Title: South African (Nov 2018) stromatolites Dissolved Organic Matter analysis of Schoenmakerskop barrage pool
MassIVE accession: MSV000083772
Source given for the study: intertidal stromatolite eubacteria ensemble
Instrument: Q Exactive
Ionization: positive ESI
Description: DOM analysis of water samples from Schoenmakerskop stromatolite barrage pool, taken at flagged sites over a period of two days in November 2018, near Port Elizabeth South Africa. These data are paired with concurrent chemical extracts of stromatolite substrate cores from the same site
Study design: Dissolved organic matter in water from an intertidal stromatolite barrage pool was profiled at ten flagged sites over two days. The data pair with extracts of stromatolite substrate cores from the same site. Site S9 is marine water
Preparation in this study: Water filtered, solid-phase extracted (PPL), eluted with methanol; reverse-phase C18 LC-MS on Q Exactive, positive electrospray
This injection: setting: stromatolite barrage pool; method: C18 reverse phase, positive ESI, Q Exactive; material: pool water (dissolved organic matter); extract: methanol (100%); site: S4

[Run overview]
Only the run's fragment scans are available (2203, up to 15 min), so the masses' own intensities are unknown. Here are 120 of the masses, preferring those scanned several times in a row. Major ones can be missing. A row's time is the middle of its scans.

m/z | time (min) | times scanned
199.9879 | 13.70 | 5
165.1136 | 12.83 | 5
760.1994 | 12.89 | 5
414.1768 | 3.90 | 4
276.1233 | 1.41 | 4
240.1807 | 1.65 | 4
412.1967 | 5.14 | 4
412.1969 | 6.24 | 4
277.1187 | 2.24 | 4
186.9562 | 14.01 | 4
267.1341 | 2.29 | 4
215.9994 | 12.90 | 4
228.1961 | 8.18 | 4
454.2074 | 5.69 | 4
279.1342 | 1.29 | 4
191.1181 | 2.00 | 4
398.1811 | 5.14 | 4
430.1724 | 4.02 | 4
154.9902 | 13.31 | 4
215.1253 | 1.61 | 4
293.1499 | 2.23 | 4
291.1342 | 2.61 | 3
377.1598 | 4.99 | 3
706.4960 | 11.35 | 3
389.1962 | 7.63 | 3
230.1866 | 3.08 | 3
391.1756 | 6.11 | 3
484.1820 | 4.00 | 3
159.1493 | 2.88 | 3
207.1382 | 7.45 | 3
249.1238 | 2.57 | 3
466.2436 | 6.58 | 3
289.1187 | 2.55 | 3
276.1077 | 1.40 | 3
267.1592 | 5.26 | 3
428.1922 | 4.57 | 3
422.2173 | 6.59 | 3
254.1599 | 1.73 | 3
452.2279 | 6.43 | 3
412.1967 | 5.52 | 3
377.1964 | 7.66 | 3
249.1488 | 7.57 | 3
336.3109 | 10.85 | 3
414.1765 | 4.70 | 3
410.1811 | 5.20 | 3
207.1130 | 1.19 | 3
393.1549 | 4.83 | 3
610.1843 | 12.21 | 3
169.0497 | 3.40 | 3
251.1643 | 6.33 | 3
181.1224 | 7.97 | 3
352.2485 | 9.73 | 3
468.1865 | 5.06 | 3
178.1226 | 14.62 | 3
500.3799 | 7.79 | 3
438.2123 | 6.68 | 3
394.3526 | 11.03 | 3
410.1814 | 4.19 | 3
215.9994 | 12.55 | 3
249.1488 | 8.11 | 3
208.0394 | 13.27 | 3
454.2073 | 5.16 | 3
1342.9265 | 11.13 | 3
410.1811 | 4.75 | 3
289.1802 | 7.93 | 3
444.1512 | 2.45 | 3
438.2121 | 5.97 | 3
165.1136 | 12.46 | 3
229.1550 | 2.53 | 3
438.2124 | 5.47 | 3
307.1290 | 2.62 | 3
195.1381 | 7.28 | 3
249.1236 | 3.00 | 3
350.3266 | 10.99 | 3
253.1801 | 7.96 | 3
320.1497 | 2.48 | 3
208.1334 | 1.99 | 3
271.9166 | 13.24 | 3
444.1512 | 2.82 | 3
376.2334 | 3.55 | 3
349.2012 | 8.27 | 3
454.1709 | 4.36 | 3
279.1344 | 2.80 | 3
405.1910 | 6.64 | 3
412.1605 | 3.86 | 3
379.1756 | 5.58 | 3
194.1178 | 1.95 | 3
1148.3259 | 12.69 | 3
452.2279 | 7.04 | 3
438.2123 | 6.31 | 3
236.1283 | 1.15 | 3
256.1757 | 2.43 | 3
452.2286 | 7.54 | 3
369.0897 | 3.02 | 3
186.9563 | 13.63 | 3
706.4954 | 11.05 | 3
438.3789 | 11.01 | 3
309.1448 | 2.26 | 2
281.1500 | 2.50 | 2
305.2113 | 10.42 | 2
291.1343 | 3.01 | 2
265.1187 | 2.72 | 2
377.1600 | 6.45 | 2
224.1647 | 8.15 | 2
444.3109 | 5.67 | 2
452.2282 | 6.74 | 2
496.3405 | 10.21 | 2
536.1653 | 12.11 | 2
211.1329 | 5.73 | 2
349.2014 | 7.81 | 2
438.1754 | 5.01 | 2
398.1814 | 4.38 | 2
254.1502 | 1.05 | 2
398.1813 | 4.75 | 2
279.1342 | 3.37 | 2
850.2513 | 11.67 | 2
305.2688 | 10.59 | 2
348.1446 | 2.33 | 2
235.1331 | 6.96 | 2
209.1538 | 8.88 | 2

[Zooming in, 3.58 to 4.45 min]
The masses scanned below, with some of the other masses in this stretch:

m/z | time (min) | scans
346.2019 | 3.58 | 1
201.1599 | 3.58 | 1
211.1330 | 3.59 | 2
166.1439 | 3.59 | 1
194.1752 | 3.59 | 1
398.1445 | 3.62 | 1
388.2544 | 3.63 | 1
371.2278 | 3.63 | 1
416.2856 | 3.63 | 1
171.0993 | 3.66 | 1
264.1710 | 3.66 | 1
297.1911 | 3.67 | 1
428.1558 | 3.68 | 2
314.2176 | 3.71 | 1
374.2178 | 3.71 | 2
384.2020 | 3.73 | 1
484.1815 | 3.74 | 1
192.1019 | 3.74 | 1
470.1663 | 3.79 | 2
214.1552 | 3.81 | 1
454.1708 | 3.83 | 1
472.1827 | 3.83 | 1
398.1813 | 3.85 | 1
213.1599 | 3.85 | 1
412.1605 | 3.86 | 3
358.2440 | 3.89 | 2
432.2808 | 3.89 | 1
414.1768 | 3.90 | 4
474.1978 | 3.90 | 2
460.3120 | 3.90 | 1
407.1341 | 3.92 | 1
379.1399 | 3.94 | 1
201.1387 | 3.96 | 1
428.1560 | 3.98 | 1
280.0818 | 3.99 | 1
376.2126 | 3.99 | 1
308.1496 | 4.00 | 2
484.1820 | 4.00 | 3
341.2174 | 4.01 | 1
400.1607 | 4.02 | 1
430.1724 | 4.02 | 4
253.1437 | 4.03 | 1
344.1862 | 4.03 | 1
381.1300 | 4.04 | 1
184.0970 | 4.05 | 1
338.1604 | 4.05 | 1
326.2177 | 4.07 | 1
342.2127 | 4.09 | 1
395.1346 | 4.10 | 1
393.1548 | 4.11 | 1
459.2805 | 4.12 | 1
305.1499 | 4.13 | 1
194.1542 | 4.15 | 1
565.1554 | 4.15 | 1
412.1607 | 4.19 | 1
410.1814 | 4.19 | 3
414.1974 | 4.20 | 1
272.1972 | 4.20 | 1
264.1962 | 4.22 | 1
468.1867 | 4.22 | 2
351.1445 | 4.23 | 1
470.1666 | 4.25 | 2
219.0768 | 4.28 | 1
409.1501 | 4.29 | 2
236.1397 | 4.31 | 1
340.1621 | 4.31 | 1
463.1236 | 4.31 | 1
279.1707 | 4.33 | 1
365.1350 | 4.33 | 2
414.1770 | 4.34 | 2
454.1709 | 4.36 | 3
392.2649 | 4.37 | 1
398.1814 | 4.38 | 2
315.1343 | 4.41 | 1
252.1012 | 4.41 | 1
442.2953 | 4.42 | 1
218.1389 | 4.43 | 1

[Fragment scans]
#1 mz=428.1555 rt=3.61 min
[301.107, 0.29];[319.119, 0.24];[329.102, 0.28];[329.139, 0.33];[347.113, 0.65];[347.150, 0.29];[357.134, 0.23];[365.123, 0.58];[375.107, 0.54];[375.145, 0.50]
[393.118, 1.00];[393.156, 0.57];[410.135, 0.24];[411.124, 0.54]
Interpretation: C19H26NO10+; most likely C19H22O10 as [M+NH4]+. No structure assigned. Estimated probability 0.89.
Peak formulas, by exact mass:
  301.107 = C17H17O5+
  319.119 = C17H19O6+
  329.102 = C18H17O6+
  347.113 = C18H19O7+
  365.123 = C18H21O8+
  375.107 = C19H19O8+
  393.118 = C19H21O9+

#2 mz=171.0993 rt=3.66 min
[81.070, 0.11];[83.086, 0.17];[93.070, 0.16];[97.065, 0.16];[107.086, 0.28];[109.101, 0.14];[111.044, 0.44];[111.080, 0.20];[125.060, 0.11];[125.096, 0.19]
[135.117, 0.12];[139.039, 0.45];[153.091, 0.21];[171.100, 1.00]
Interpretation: Ion formula C7H16NaO3+; adduct and structure open. This ion alone may not settle the call.

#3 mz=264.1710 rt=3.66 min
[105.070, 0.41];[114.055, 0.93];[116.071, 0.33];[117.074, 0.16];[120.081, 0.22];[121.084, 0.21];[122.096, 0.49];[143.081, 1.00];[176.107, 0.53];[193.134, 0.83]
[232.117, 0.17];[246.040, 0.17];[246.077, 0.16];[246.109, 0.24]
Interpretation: Formula candidates: C14H22N3O2+, score 0.82. Under C14H22N3O2+: assigned product ions: 193.134 C11H17N2O+, 176.107 C11H14NO+, 143.081 C6H11N2O2+, 122.096 C8H12N+, 120.081 C8H10N+, 116.071 C5H10NO2+, 114.055 C5H8NO2+, 105.070 C8H9+. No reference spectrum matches.

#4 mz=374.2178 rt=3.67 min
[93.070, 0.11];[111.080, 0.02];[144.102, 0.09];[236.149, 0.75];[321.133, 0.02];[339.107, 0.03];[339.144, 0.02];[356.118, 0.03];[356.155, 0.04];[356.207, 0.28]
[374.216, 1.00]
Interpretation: A weak lead: LDGTS 8:2;O, C18H31NO7, [M+H]+. Estimated probability 0.53.
Peak formulas, by exact mass:
  93.070 = C7H9+
  144.102 = C7H14NO2+
  236.149 = C10H22NO5+
  356.207 = C18H30NO6+
  374.216 = C18H32NO7+ (precursor)

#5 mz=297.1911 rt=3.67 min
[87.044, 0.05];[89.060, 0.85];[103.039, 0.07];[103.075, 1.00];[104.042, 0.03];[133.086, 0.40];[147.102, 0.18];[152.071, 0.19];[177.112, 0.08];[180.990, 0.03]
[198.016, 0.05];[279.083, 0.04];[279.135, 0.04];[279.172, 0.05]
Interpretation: [M+H]+ of C13H28O7; best candidate, uncertain: hexaethylene glycol monomethyl ether, COCCOCCOCCOCCOCCOCCO. Estimated probability 0.67.
Peak formulas, by exact mass:
  87.044 = C4H7O2+
  89.060 = C4H9O2+
  103.039 = C4H7O3+
  103.075 = C5H11O2+
  133.086 = C6H13O3+
  147.102 = C7H15O3+
  177.112 = C8H17O4+
Possible structures for C13H28O7 [M+H]+ (probability):
  hexaethylene glycol monomethyl ether, COCCOCCOCCOCCOCCOCCO (0.67)
  other (0.33)

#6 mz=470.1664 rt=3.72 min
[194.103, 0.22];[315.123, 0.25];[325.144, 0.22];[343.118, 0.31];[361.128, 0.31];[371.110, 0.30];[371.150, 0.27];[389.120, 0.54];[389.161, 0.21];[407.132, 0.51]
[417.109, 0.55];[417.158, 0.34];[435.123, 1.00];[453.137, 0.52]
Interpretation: Ion formula C21H28NO11+; adduct and structure open. Estimated probability 0.98.
Peak formulas, by exact mass:
  194.103 = C7H16NO5+
  315.123 = C18H19O5+
  325.144 = C20H21O4+
  343.118 = C19H19O6+
  361.128 = C19H21O7+
  407.132 = C20H23O9+

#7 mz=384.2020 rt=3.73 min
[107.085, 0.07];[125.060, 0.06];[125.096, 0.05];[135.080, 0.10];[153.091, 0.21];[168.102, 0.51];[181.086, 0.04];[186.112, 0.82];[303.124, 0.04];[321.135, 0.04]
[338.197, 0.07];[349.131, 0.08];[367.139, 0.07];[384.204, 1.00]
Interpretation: Formula candidates: C19H30NO7+, score 0.86. Under C19H30NO7+: fragments: 338.197 C18H28NO5+, 186.112 C9H16NO3+, 181.086 C10H13O3+, 168.102 C9H14NO2+, 153.091 C9H13O2+, 135.080 C9H11O+, 125.096 C8H13O+, 125.060 C7H9O2+, 107.085 C8H11+. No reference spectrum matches. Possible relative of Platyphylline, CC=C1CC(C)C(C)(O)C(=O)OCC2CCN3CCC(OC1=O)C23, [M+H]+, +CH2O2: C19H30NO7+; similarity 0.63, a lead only.

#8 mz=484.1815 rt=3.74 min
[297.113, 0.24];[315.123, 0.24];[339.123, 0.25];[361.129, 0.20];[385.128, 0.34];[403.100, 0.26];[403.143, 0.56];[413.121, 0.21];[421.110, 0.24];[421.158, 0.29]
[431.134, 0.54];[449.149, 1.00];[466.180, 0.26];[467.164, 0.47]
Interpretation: Tentative composition C22H30NO11+. Estimated probability 0.84.
Peak formulas, by exact mass:
  315.123 = C18H19O5+
  339.123 = C20H19O5+
  361.129 = C19H21O7+
  385.128 = C21H21O7+
  421.158 = C17H27NO11+•
  431.134 = C22H23O9+

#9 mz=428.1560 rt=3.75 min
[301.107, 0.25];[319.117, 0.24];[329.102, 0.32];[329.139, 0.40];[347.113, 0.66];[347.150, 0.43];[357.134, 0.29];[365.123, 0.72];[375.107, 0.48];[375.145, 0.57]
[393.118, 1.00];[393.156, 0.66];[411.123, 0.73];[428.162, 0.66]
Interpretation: Precursor loses H2O + NH3 to 393.118. No formula scored well. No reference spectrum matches.

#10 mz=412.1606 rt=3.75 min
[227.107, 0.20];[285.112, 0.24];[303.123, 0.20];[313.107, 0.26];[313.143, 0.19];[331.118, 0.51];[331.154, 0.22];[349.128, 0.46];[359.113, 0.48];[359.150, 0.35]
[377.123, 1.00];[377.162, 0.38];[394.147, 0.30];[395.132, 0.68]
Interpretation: Precursor loses H2O + NH3 to 377.123. No formula scored well. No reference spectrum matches.

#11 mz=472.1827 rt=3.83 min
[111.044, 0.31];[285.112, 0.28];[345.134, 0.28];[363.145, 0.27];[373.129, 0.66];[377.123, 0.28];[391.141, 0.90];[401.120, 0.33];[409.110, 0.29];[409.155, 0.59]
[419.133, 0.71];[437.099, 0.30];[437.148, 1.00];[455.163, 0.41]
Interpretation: C21H30NO11+; most likely C21H26O11 as [M+NH4]+. No structure assigned. Estimated probability 0.92.
Peak formulas, by exact mass:
  111.044 = C6H7O2+
  345.134 = C19H21O6+
  373.129 = C20H21O7+
  377.123 = C19H21O8+
  419.133 = C21H23O9+

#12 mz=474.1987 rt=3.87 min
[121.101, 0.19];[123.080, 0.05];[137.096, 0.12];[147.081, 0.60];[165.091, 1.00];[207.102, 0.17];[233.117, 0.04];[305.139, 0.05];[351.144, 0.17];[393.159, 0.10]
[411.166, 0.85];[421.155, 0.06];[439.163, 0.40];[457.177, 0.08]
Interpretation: Tentative composition C21H32NO11+. Estimated probability 0.79.
Peak formulas, by exact mass:
  123.080 = C8H11O+
  137.096 = C9H13O+
  147.081 = C10H11O+
  165.091 = C10H13O2+
  207.102 = C12H15O3+
  233.117 = C14H17O3+
  305.139 = C17H21O5+
  351.144 = C18H23O7+
  411.166 = C20H27O9+

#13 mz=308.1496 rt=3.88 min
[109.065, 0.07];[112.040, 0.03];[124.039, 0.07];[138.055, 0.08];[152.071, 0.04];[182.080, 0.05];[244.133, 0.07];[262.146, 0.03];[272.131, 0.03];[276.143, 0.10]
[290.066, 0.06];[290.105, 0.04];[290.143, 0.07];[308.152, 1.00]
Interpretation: Precursor loses CH2O2 + H2O to 244.133. By mass alone: 152.071 C8H10NO2+, 138.055 C7H8NO2+, 124.039 C6H6NO2+, 112.040 C5H6NO2+, 109.065 C7H9O+. No formula scored well. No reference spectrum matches.

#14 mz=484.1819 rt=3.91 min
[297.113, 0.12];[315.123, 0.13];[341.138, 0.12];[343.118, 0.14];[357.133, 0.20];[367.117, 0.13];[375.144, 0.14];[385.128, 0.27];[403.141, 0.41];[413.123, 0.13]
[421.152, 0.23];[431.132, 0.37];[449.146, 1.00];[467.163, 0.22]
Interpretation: C22H30NO11+; most likely C22H26O11 as [M+NH4]+. No structure assigned.

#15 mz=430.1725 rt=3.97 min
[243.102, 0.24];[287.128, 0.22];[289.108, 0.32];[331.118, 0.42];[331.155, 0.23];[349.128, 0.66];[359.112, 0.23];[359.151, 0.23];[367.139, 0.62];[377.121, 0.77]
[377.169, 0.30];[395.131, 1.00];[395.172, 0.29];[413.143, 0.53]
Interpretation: Ion formula C19H28NO10+; adduct and structure open. Estimated probability 1.00.
Peak formulas, by exact mass:
  287.128 = C17H19O4+
  289.108 = C16H17O5+
  331.118 = C18H19O6+
  349.128 = C18H21O7+
  359.112 = C19H19O7+
  367.139 = C18H23O8+
  377.169 = C16H27NO9+•
  413.143 = C19H25O10+

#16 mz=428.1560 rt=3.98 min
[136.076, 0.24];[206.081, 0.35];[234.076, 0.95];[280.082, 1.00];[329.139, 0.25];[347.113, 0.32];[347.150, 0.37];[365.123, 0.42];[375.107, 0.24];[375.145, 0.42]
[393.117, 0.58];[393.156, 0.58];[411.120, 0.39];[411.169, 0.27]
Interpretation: Tentative composition C19H26NO10+. Estimated probability 0.82.
Peak formulas, by exact mass:
  206.081 = C11H12NO3+
  234.076 = C12H12NO4+
  280.082 = C13H14NO6+
  347.113 = C18H19O7+
  365.123 = C18H21O8+
  375.107 = C19H19O8+
  393.117 = C19H21O9+

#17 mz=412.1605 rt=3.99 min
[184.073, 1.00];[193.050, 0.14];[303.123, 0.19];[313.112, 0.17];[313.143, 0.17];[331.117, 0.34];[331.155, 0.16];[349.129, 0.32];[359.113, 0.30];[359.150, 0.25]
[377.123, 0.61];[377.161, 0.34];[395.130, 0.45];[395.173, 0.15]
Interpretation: Precursor loses H2O + NH3 to 377.123. No formula scored well. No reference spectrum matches.

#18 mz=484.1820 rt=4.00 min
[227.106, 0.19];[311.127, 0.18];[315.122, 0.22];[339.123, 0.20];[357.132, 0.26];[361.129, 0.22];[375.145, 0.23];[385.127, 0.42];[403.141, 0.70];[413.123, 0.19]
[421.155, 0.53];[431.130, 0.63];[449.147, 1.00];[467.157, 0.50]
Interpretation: C22H30NO11+; most likely C22H26O11 as [M+NH4]+. No structure assigned.

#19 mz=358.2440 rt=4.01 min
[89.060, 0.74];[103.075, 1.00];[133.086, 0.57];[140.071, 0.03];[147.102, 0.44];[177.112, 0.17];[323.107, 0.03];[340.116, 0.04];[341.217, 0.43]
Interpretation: [M+NH4]+ of C15H32O8, probably COCCOCCOCCOCCOCCOCCOCCO. Estimated probability 0.76. Class: Organooxygen compounds.
Peak formulas, by exact mass:
  89.060 = C4H9O2+
  103.075 = C5H11O2+ from *CCOCCOC
  133.086 = C6H13O3+
  147.102 = C7H15O3+ from *CCOCCOCCOC
  177.112 = C8H17O4+
  341.217 = C15H33O8+
Possible structures for C15H32O8 [M+NH4]+ (probability):
  COCCOCCOCCOCCOCCOCCOCCO (0.76)
  other (0.24)

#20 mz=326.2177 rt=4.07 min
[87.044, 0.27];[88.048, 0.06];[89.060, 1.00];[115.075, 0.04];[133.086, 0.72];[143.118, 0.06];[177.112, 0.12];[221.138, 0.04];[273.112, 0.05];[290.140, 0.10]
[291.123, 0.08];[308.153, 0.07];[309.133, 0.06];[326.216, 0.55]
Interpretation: C14H32NO7+; most likely C14H28O7 as [M+NH4]+. No structure assigned. Estimated probability 0.93.
Peak formulas, by exact mass:
  87.044 = C4H7O2+
  89.060 = C4H9O2+
  115.075 = C6H11O2+
  133.086 = C6H13O3+
  177.112 = C8H17O4+
  326.216 = C14H32NO7+ (precursor)
Possible structures (probability):
  21-Crown-7, C1COCCOCCOCCOCCOCCOCCO1 as [M+NH4]+ (0.17)
  C=COCCOCCOCCOCCOCCOCCO as [M+NH4]+ (0.10)
  NCCOCCOCCOCCOCCOCCOCCO as [M+H]+ (0.04)
  other (0.69)

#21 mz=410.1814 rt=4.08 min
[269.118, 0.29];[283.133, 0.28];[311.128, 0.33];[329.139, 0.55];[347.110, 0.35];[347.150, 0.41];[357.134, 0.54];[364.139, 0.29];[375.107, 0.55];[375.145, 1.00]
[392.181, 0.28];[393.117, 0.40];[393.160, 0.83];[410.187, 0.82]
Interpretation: Precursor loses H2O + NH3 to 375.145, C2H6O to 364.139. No formula scored well. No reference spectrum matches.

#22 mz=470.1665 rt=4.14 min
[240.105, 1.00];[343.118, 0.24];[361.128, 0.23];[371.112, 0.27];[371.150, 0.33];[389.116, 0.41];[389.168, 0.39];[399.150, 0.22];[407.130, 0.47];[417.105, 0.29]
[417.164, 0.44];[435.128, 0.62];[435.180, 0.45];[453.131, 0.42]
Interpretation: Tentative composition C21H28NO11+. A better scan would help confirm this. Estimated probability 0.79.
Peak formulas, by exact mass:
  343.118 = C19H19O6+
  361.128 = C19H21O7+
  371.112 = C20H19O7+
  417.164 = C18H27NO10+•
  435.128 = C21H23O10+

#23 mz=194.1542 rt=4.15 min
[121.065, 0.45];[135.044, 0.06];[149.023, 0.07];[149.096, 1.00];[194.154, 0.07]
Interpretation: Ion formula C12H20NO+; adduct and structure open. Estimated probability 1.00.
Peak formulas, by exact mass:
  121.065 = C8H9O+
  149.096 = C10H13O+
  194.154 = C12H20NO+ (precursor)

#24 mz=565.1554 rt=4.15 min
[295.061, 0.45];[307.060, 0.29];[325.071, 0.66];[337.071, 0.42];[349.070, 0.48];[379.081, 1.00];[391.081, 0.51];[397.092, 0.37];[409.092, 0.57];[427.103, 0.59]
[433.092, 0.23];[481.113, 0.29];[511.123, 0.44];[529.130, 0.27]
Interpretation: Putatively Isoschaftoside (C26H28O14, [M+H]+): O=c1cc(-c2ccc(O)cc2)oc2c(C3OC(CO)C(O)C(O)C3O)c(O)c(C3OCC(O)C(O)C3O)c(O)c12 Alternative with the same formula: Schaftoside (O=c1cc(-c2ccc(O)cc2)oc2c(C3OCC(O)C(O)C3O)c(O)c(C3OC(CO)C(O)C(O)C3O)c(O)c12). Belongs to Flavonoids.
Peak formulas, by exact mass:
  295.061 = C17H11O5+
  307.060 = C18H11O5+
  325.071 = C18H13O6+
  337.071 = C19H13O6+
  397.092 = C21H17O8+
  427.103 = C22H19O9+
  433.092 = C24H17O8+
  481.113 = C25H21O10+
  511.123 = C26H23O11+

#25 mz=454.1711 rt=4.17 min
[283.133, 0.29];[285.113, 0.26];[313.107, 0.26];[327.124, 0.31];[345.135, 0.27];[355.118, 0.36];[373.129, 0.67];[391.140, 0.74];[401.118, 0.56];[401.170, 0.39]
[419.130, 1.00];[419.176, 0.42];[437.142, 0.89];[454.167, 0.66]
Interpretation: No formula scored well. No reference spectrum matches.

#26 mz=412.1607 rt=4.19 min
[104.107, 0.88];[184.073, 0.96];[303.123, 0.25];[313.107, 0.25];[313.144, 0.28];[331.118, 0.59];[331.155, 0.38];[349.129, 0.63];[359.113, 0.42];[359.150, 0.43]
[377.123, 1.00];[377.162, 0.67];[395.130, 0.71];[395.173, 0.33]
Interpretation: Precursor loses H2O + NH3 to 377.123. Formula candidates: C19H26NO9+, score 0.88. If right, neutral C19H25NO9, [M+H]+. Under C19H26NO9+: fragments: 377.123 C19H21O8+, 359.113 C19H19O7+, 349.129 C18H21O7+, 331.118 C18H19O6+, 313.107 C18H17O5+, 303.123 C17H19O5+, 104.107 C5H14NO+. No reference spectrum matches.

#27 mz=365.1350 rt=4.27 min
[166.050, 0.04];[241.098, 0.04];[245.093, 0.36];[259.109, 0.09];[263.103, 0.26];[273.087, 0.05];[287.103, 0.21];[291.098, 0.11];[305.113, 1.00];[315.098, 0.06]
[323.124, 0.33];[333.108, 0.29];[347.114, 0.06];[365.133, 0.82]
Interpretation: C17H21N2O7+; most likely C17H20N2O7 as [M+H]+. No structure assigned. Estimated probability 0.77.
Peak formulas, by exact mass:
  166.050 = C8H8NO3+
  241.098 = C14H13N2O2+
  245.093 = C13H13N2O3+
  263.103 = C13H15N2O4+
  273.087 = C14H13N2O4+
  287.103 = C15H15N2O4+
  291.098 = C14H15N2O5+
  305.113 = C15H17N2O5+
  315.098 = C16H15N2O5+
  323.124 = C15H19N2O6+
  333.108 = C16H17N2O6+
  365.133 = C17H21N2O7+ (precursor)

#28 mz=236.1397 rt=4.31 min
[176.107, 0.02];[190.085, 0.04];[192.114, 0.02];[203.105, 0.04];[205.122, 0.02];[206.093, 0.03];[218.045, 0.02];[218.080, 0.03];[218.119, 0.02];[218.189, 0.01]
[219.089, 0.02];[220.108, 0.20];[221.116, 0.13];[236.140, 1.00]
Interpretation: C12H18N3O2+; most likely C12H17N3O2 as [M+H]+. No structure assigned. Estimated probability 0.82.
Peak formulas, by exact mass:
  176.107 = C11H14NO+
  192.114 = C10H14N3O+
  203.105 = C11H13N3O+•
  205.122 = C11H15N3O+•
  206.093 = C10H12N3O2+
  220.108 = C11H14N3O2+
  221.116 = C11H15N3O2+•
  236.140 = C12H18N3O2+ (precursor)

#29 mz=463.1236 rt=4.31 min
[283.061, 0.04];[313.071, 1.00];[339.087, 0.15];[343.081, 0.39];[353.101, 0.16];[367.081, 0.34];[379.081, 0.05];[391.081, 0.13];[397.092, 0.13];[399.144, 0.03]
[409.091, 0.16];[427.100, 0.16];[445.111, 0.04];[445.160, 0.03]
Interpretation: Ion formula C22H23O11+; adduct and structure open. Estimated probability 1.00. Class: Flavonoids.
Peak formulas, by exact mass:
  313.071 = C17H13O6+
  339.087 = C19H15O6+
  343.081 = C18H15O7+
  353.101 = C20H17O6+
  367.081 = C20H15O7+
  379.081 = C21H15O7+
  391.081 = C22H15O7+
  397.092 = C21H17O8+
  409.091 = C22H17O8+

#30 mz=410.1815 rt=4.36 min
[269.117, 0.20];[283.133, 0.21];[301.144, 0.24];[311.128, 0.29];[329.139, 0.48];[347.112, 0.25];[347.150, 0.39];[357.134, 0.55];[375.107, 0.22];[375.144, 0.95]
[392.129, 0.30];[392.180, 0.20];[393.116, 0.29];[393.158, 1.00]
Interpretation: Precursor loses H2O + NH3 to 375.144. No formula scored well. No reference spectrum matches.

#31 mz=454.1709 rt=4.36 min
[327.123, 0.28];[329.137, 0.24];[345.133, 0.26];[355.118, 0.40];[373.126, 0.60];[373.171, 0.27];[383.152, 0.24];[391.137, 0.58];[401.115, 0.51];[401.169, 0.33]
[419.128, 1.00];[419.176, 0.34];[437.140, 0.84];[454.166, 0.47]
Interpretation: Tentative composition C21H28NO10+. This ion alone may not settle the call. Estimated probability 0.68.
Peak formulas, by exact mass:
  327.123 = C19H19O5+
  329.137 = C19H21O5+
  345.133 = C19H21O6+
  355.118 = C20H19O6+
  401.169 = C18H27NO9+•
  454.166 = C21H28NO10+ (precursor)

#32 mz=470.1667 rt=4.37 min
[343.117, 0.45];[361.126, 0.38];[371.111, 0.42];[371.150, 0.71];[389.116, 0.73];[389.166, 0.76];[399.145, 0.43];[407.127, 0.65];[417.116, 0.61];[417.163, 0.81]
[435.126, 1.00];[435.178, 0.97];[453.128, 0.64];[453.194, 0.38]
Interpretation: Tentative composition C21H28NO11+. A better scan would help confirm this.

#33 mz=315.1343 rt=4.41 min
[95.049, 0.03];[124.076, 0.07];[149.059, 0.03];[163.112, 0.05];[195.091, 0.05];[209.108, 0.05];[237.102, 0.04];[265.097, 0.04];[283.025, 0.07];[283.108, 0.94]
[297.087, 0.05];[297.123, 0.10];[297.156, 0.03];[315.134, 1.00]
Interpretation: C17H19N2O4+; most likely C17H18N2O4 as [M+H]+. No structure assigned. Estimated probability 0.77.
Peak formulas, by exact mass:
  124.076 = C7H10NO+
  163.112 = C11H15O+
  195.091 = C13H11N2+
  209.108 = C14H13N2+
  237.102 = C15H13N2O+
  265.097 = C16H13N2O2+
  283.108 = C16H15N2O3+
  297.123 = C17H17N2O3+
  315.134 = C17H19N2O4+ (precursor)

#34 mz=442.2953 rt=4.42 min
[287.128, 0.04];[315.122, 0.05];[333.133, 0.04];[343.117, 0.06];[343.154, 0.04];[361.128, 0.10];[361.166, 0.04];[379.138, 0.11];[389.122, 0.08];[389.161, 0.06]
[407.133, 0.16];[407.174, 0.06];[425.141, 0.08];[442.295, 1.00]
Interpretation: No formula scored well. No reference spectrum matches.

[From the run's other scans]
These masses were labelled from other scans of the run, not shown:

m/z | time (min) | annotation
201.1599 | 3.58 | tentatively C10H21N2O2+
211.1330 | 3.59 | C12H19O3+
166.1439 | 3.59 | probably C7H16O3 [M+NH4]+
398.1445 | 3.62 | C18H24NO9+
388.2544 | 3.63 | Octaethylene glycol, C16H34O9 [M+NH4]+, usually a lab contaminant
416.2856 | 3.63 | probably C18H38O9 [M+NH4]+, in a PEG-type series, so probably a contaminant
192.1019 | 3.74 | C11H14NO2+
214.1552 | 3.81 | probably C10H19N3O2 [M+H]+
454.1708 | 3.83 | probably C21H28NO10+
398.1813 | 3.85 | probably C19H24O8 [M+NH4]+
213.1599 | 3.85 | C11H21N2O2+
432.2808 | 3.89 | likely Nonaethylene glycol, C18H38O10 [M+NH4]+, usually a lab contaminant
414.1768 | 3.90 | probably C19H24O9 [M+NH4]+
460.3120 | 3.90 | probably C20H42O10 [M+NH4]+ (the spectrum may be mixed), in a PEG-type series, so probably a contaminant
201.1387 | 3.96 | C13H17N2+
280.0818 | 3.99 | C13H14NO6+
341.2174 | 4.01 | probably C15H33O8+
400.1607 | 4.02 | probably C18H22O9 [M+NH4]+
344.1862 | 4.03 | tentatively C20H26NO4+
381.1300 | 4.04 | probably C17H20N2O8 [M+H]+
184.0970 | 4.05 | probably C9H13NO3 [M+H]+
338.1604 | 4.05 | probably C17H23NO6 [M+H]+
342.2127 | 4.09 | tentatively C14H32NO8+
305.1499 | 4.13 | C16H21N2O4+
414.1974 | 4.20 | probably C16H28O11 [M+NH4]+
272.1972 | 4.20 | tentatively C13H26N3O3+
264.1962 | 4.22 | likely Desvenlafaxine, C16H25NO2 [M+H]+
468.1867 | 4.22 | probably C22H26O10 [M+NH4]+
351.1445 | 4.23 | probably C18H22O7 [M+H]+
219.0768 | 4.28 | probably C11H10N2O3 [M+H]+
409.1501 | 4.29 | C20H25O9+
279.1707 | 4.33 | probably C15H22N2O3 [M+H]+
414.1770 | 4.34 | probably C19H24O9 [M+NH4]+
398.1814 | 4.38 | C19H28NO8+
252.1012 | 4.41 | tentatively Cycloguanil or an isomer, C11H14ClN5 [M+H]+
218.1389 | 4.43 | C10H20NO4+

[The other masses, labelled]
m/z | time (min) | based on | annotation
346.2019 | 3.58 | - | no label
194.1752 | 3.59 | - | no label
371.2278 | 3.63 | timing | probably [M+H]+ of the molecule that gives 388.2544 (Octaethylene glycol), usually a lab contaminant
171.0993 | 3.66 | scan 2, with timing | probably [M+Na]+ of the molecule that gives 166.1439 (C7H16O3)
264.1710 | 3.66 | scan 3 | no label
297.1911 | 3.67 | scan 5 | tentatively hexaethylene glycol monomethyl ether, C13H28O7 [M+H]+, usually a lab contaminant
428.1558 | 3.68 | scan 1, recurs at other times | probably C19H22O10 [M+NH4]+ (perhaps background, or a peak's tail)
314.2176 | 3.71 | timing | probably [M+NH4]+ of the molecule that gives 297.1911 (tentatively hexaethylene glycol monomethyl ether), usually a lab contaminant
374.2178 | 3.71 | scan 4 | tentatively LDGTS 8:2;O, C18H31NO7 [M+H]+
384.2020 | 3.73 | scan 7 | no label
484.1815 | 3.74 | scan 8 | tentatively C22H30NO11+
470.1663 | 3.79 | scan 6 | C21H28NO11+
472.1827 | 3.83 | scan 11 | probably C21H26O11 [M+NH4]+
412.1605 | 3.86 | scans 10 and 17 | no label
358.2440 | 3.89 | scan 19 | likely COCCOCCOCCOCCOCCOCCOCCO, C15H32O8 [M+NH4]+, usually a lab contaminant
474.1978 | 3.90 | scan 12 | tentatively C21H32NO11+
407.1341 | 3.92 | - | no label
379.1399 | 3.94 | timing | probably [M+H-H2O]+ of the molecule that gives 414.1768 (C19H24O9)
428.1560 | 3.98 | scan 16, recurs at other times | tentatively C19H26NO10+ (perhaps background, or a peak's tail)
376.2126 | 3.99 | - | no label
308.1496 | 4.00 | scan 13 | no label
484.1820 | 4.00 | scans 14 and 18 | probably C22H26O11 [M+NH4]+
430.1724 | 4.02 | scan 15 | C19H28NO10+
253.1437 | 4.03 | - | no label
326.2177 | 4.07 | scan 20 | probably C14H28O7 [M+NH4]+
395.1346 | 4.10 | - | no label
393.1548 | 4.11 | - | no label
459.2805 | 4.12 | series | probably an ethoxylated polymer, in a series with steps of C2H4O
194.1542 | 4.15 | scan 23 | C12H20NO+
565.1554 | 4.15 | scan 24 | putatively Isoschaftoside or an isomer, C26H28O14 [M+H]+
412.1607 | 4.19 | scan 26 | no label
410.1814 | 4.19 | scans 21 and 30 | no label
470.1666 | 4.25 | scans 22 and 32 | tentatively C21H28NO11+
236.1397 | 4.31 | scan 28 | probably C12H17N3O2 [M+H]+
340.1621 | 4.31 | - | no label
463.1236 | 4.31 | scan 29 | C22H23O11+
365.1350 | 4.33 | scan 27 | probably C17H20N2O7 [M+H]+
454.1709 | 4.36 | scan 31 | tentatively C21H28NO10+
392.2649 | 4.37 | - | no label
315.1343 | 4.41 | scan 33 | probably C17H18N2O4 [M+H]+
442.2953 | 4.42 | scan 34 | no label

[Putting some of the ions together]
- At 3.59 min, 2 masses probably come from one molecule, C7H16O3: 166.1439 [M+NH4]+ and 171.0993 [M+Na]+.
- At 3.63 min, 2 masses probably come from one molecule, Octaethylene glycol (C16H34O9), usually a lab contaminant: 388.2544 [M+NH4]+ and 371.2278 [M+H]+.
- At 3.67 min, 2 masses probably come from one molecule, tentatively hexaethylene glycol monomethyl ether (C13H28O7), usually a lab contaminant: 297.1911 [M+H]+ and 314.2176 [M+NH4]+.
- At 3.90 min, 2 masses probably come from one molecule, C19H24O9: 414.1768 [M+NH4]+ and 379.1399 [M+H-H2O]+.